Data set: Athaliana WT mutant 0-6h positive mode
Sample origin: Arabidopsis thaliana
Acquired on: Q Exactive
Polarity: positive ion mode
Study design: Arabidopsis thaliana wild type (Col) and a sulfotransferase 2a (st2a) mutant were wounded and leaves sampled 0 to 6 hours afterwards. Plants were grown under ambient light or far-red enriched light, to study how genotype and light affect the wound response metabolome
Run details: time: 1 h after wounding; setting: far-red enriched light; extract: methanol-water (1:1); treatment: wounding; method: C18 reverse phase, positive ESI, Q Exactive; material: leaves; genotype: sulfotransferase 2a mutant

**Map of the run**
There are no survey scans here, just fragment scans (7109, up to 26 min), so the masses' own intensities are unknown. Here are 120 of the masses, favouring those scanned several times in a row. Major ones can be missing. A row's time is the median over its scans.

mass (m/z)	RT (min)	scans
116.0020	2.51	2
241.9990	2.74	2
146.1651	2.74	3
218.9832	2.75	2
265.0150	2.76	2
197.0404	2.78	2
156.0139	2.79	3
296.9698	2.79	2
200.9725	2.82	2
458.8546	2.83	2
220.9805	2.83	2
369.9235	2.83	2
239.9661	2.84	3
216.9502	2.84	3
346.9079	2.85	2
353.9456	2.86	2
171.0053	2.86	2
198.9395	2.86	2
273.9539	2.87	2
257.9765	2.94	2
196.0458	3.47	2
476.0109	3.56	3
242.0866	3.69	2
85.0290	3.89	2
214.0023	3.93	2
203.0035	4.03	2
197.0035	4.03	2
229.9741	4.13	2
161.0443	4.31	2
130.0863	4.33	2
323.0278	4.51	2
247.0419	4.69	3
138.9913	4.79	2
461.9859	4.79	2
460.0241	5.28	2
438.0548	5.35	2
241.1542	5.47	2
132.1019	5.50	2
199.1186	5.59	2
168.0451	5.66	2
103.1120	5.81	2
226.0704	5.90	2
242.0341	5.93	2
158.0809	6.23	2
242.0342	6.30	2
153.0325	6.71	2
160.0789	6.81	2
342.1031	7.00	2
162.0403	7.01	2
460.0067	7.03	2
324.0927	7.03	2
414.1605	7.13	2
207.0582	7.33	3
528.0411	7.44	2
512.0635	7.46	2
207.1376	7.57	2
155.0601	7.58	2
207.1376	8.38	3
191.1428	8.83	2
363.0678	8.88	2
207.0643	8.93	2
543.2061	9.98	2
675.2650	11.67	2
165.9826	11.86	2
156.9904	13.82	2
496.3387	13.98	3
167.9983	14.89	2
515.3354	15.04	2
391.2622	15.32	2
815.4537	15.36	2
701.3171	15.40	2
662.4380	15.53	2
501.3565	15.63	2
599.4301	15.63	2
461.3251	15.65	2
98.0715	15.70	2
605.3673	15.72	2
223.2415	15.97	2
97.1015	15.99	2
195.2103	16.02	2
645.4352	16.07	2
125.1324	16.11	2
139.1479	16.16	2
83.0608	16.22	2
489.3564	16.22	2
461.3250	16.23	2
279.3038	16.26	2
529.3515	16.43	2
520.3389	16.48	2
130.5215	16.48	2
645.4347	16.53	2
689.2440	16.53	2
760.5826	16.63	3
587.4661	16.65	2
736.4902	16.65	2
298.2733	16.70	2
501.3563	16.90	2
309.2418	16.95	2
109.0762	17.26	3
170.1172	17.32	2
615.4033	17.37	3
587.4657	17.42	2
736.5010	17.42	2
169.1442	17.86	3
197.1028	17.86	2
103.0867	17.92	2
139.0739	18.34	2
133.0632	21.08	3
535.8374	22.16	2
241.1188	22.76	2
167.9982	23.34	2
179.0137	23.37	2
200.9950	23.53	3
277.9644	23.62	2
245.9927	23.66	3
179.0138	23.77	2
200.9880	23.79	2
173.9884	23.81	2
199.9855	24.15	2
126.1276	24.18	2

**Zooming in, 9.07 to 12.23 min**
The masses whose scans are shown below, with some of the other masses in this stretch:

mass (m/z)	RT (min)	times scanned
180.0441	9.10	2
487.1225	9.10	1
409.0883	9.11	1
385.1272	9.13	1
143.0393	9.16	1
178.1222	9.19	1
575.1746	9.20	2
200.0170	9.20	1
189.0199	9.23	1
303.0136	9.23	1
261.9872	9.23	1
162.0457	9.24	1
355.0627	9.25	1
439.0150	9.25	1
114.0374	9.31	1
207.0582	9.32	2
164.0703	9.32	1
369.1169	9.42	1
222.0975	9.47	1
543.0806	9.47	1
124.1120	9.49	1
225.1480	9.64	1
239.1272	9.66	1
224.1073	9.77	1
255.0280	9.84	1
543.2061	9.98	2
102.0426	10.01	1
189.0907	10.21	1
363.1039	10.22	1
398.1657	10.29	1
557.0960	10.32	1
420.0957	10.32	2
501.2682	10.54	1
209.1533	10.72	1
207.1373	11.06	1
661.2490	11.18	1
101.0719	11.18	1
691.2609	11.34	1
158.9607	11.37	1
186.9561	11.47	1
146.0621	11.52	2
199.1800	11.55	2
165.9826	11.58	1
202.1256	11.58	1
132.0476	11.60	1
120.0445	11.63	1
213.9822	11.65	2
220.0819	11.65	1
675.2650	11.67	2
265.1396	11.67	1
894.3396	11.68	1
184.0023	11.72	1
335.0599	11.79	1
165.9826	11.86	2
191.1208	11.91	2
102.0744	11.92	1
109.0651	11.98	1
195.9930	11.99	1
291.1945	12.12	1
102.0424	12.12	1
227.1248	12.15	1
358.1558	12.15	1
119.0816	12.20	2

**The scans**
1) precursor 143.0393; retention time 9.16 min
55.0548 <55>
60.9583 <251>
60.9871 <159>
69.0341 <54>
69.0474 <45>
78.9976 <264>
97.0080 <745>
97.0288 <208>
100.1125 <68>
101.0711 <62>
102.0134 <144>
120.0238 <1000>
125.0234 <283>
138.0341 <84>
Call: By mass alone: 69.0341 C4H5O+, 55.0548 C4H7+.

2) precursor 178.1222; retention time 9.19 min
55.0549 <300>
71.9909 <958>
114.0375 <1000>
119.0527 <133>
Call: Composition C11H16NO+; not identified further. This scan alone may not settle the call. Some main peaks are unassigned, so the spectrum may be mixed.

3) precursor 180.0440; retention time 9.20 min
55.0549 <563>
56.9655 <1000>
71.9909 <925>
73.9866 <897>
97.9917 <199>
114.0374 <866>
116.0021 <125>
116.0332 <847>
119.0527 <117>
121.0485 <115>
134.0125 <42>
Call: Reads as calcium adduct ion (CaC6H10N3O+). This scan alone may not settle the call. Estimated probability 0.88.

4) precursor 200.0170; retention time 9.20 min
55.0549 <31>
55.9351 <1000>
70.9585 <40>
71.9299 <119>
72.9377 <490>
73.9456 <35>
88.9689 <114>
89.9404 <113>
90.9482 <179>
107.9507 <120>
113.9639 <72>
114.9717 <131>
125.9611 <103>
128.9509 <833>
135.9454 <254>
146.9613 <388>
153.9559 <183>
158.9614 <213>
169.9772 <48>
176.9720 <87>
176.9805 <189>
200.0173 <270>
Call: Composition C6H11NNaOS2+; not identified further. Another ion of the same compound would help confirm this. Some main peaks are unassigned, so the spectrum may be mixed.

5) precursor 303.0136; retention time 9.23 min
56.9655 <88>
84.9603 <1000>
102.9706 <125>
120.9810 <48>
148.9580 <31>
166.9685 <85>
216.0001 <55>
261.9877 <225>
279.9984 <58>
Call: Reads as inorganic or metal-containing ion. Estimated probability 0.80.

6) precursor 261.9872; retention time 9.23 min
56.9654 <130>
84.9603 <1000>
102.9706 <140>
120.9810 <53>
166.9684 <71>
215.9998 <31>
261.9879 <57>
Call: Reads as inorganic or metal-containing ion. Estimated probability 0.80.

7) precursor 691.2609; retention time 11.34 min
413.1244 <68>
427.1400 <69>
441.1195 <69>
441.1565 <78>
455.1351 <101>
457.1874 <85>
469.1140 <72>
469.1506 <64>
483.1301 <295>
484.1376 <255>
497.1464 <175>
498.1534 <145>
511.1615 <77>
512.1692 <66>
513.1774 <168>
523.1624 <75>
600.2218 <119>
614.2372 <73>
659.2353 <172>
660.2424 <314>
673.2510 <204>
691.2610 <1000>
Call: Tentative formulas, best first: C34H43O15+ 0.67. Top candidate: [M+H]+ of C34H42O15. Assuming C34H43O15+: peaks explained: 673.2510 C34H41O14+, 659.2353 C33H39O14+, 513.1774 C27H29O10+, 511.1615 C27H27O10+, 497.1464 C26H25O10+, 483.1301 C25H23O10+, 469.1506 C25H25O9+, 469.1140 C24H21O10+, 457.1874 C25H29O8+, 455.1351 C24H23O9+, 441.1565 C24H25O8+, 441.1195 C23H21O9+, 427.1400 C23H23O8+, 413.1244 C22H21O8+.

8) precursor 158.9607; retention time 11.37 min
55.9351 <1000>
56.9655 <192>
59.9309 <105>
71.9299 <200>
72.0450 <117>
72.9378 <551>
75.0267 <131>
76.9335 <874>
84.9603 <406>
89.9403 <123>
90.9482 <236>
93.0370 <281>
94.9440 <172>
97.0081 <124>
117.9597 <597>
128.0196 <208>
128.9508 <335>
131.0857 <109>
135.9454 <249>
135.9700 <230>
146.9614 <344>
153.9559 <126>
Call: Reads as inorganic or metal-containing ion. Estimated probability 0.80.

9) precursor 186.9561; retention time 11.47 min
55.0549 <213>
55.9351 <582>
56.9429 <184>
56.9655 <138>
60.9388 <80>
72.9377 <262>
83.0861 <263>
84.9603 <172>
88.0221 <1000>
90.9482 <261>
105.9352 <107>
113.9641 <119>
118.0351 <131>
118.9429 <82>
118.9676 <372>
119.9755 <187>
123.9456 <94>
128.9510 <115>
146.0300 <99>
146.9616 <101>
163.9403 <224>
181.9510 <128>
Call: Reads as inorganic or metal-containing ion. Estimated probability 0.80.

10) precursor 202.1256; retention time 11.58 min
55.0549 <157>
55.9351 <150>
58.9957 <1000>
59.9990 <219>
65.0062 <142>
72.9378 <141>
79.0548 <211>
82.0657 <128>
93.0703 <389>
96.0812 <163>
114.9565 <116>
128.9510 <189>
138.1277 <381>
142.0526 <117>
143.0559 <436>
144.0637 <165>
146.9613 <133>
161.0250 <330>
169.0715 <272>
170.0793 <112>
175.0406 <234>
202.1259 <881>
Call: Likely 9-methanesulfinylnonanenitrile, C[S+]([O-])CCCCCCCCC#N (C10H19NOS, [M+H]+).

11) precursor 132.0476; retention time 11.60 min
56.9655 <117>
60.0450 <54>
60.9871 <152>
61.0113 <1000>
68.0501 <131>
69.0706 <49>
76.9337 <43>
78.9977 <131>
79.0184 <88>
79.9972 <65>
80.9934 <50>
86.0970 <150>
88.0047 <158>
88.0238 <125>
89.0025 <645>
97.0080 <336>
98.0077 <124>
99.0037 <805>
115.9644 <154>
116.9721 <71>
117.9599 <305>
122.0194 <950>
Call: By mass alone: 68.0501 C4H6N+, 60.0450 C2H6NO+.

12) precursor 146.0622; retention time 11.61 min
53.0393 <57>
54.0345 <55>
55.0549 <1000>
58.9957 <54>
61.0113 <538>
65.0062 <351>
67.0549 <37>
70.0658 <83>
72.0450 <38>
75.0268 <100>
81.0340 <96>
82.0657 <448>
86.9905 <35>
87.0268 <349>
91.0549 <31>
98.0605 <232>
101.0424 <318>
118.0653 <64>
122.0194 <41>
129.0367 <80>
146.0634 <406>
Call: C6H12NOS+; most likely C6H11NOS as [M+H]+. No structure assigned. Estimated probability 0.85.
Peak formulas, by exact mass: 53.0393 C4H5+ (loss of C2H7NOS) | 54.0345 C3H4N+ (loss of C3H8OS) | 55.0549 C4H7+ (loss of C2H5NOS) | 58.9957 C2H3S+ (loss of C4H9NO) | 61.0113 C2H5S+ (loss of C4H7NO) | 65.0062 CH5OS+ (loss of C5H7N) | 70.0658 C4H8N+ (loss of C2H4OS) | 75.0268 C3H7S+ (loss of C3H5NO) | 81.0340 C5H5O+ | 82.0657 C5H8N+ (loss of CH4OS) | 87.0268 C4H7S+ (loss of C2H5NO) | 98.0605 C5H8NO+ (loss of CH4S) | 101.0424 C5H9S+ (loss of CH3NO) | 129.0367 C6H9OS+ (loss of NH3) | 146.0634 C6H12NOS+ (precursor)

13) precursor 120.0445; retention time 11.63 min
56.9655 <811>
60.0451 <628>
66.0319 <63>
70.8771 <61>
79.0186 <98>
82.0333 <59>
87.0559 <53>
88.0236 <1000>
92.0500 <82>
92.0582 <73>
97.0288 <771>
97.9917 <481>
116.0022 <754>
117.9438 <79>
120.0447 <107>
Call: By mass alone: 92.0500 C6H6N+, 79.0186 C5H3O+.

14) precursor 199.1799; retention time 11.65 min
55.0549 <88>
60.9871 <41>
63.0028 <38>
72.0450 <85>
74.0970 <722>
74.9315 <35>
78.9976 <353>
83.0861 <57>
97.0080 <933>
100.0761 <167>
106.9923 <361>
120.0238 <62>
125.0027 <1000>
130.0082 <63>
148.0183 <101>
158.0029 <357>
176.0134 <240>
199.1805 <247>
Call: C11H23N2O+; most likely C11H22N2O as [M+H]+. No structure assigned. Some main peaks are unassigned, so the spectrum may be mixed.

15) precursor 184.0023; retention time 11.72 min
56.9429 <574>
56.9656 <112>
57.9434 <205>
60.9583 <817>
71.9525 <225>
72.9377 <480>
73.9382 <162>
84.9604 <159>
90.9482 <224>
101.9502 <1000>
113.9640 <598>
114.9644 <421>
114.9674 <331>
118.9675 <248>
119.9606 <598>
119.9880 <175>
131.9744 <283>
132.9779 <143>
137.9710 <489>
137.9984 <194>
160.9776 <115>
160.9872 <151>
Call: Reads as inorganic or metal-containing ion. Estimated probability 0.80.

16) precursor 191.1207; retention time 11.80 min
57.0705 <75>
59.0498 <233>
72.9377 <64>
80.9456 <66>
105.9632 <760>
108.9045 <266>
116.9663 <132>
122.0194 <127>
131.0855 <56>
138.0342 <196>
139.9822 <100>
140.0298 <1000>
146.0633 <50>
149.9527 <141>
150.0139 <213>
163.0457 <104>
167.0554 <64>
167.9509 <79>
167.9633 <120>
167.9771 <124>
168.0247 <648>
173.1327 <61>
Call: By mass alone: 59.0498 C3H7O+, 57.0705 C4H9+.

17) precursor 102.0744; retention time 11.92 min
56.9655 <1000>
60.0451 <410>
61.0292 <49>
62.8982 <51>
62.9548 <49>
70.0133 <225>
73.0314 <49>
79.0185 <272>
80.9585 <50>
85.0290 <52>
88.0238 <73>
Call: Not annotated.

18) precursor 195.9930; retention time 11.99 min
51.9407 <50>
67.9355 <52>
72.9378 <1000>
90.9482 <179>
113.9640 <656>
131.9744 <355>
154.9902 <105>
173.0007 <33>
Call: Reads as inorganic or metal-containing ion. Estimated probability 0.80.

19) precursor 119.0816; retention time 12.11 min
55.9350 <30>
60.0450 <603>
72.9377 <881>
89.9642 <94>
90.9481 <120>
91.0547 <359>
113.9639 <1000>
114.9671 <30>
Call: Tentative composition C4H11N2O2+. Some main peaks are unassigned, so the spectrum may be mixed.

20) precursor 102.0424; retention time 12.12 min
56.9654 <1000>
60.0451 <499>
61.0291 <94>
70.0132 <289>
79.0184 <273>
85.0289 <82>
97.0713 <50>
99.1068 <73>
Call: By mass alone: 61.0291 C2H5O2+, 60.0451 C2H6NO+.

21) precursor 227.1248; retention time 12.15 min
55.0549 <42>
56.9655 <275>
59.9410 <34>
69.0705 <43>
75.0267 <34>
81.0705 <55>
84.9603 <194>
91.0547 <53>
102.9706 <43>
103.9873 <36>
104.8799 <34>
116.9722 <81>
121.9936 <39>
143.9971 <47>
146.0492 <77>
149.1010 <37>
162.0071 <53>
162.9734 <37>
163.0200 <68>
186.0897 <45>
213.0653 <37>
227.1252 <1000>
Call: Tentative composition C10H20NaO4+. This spectrum alone may not be enough to confirm it.

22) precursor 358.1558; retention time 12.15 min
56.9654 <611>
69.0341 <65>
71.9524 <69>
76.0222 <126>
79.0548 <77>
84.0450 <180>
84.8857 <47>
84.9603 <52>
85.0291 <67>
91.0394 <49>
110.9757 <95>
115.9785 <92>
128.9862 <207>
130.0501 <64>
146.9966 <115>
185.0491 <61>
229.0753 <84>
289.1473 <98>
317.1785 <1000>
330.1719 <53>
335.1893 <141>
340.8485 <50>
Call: By mass alone: 130.0501 C5H8NO3+, 85.0291 C4H5O2+, 84.0450 C4H6NO+, 79.0548 C6H7+, 69.0341 C4H5O+.

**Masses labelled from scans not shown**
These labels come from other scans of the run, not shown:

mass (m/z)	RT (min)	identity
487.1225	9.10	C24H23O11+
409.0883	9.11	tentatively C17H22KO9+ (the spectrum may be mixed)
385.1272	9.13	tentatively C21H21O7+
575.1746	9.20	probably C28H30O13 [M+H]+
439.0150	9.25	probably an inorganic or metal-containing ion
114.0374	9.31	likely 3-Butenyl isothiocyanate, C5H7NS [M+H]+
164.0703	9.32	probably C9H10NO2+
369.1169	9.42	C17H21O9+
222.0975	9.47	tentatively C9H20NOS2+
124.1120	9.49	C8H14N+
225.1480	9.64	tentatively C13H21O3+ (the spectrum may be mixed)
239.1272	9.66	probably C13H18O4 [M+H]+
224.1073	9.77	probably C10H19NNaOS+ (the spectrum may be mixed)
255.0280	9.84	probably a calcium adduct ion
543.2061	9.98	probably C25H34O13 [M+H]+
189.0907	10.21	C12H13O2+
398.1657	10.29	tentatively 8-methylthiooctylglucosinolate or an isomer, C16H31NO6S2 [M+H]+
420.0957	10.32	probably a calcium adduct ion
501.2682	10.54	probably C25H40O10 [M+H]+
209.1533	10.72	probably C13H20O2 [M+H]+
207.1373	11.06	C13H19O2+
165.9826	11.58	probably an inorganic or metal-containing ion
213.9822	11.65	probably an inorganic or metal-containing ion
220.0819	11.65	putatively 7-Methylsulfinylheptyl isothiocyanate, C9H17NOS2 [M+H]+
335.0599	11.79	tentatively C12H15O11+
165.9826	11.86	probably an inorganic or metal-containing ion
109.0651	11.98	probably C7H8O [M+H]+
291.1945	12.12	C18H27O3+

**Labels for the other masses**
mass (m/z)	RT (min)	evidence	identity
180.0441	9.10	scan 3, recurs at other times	probably a calcium adduct ion (perhaps background, or a peak's tail)
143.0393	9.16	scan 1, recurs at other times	not assigned (perhaps background, or a peak's tail)
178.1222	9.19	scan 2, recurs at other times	probably C11H16NO+ (the spectrum may be mixed) (perhaps background, or a peak's tail)
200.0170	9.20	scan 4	probably C6H11NNaOS2+ (the spectrum may be mixed)
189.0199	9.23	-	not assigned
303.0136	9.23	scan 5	probably an inorganic or metal-containing ion
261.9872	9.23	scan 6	probably an inorganic or metal-containing ion
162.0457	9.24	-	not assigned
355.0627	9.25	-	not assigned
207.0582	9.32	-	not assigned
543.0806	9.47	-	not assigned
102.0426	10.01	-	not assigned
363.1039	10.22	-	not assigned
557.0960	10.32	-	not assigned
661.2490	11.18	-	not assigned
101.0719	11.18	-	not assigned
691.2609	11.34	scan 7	not assigned
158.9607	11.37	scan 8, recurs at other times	probably an inorganic or metal-containing ion (perhaps background, or a peak's tail)
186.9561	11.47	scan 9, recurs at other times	probably an inorganic or metal-containing ion (perhaps background, or a peak's tail)
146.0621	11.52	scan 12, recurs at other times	probably C6H11NOS [M+H]+ (perhaps background, or a peak's tail)
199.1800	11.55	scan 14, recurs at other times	probably C11H22N2O [M+H]+ (the spectrum may be mixed) (perhaps background, or a peak's tail)
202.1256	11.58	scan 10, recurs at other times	likely 9-methanesulfinylnonanenitrile, C10H19NOS [M+H]+ (perhaps background, or a peak's tail)
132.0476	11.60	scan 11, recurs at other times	not assigned (perhaps background, or a peak's tail)
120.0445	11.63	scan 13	not assigned
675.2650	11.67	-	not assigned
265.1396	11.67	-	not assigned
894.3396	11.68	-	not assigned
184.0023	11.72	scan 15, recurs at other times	probably an inorganic or metal-containing ion (perhaps background, or a peak's tail)
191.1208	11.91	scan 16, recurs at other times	not assigned (perhaps background, or a peak's tail)
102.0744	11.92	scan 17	not assigned
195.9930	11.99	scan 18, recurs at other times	probably an inorganic or metal-containing ion (perhaps background, or a peak's tail)
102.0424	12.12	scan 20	not assigned
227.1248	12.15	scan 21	tentatively C10H20NaO4+
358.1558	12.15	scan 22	not assigned
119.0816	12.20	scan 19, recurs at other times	tentatively C4H11N2O2+ (the spectrum may be mixed) (perhaps background, or a peak's tail)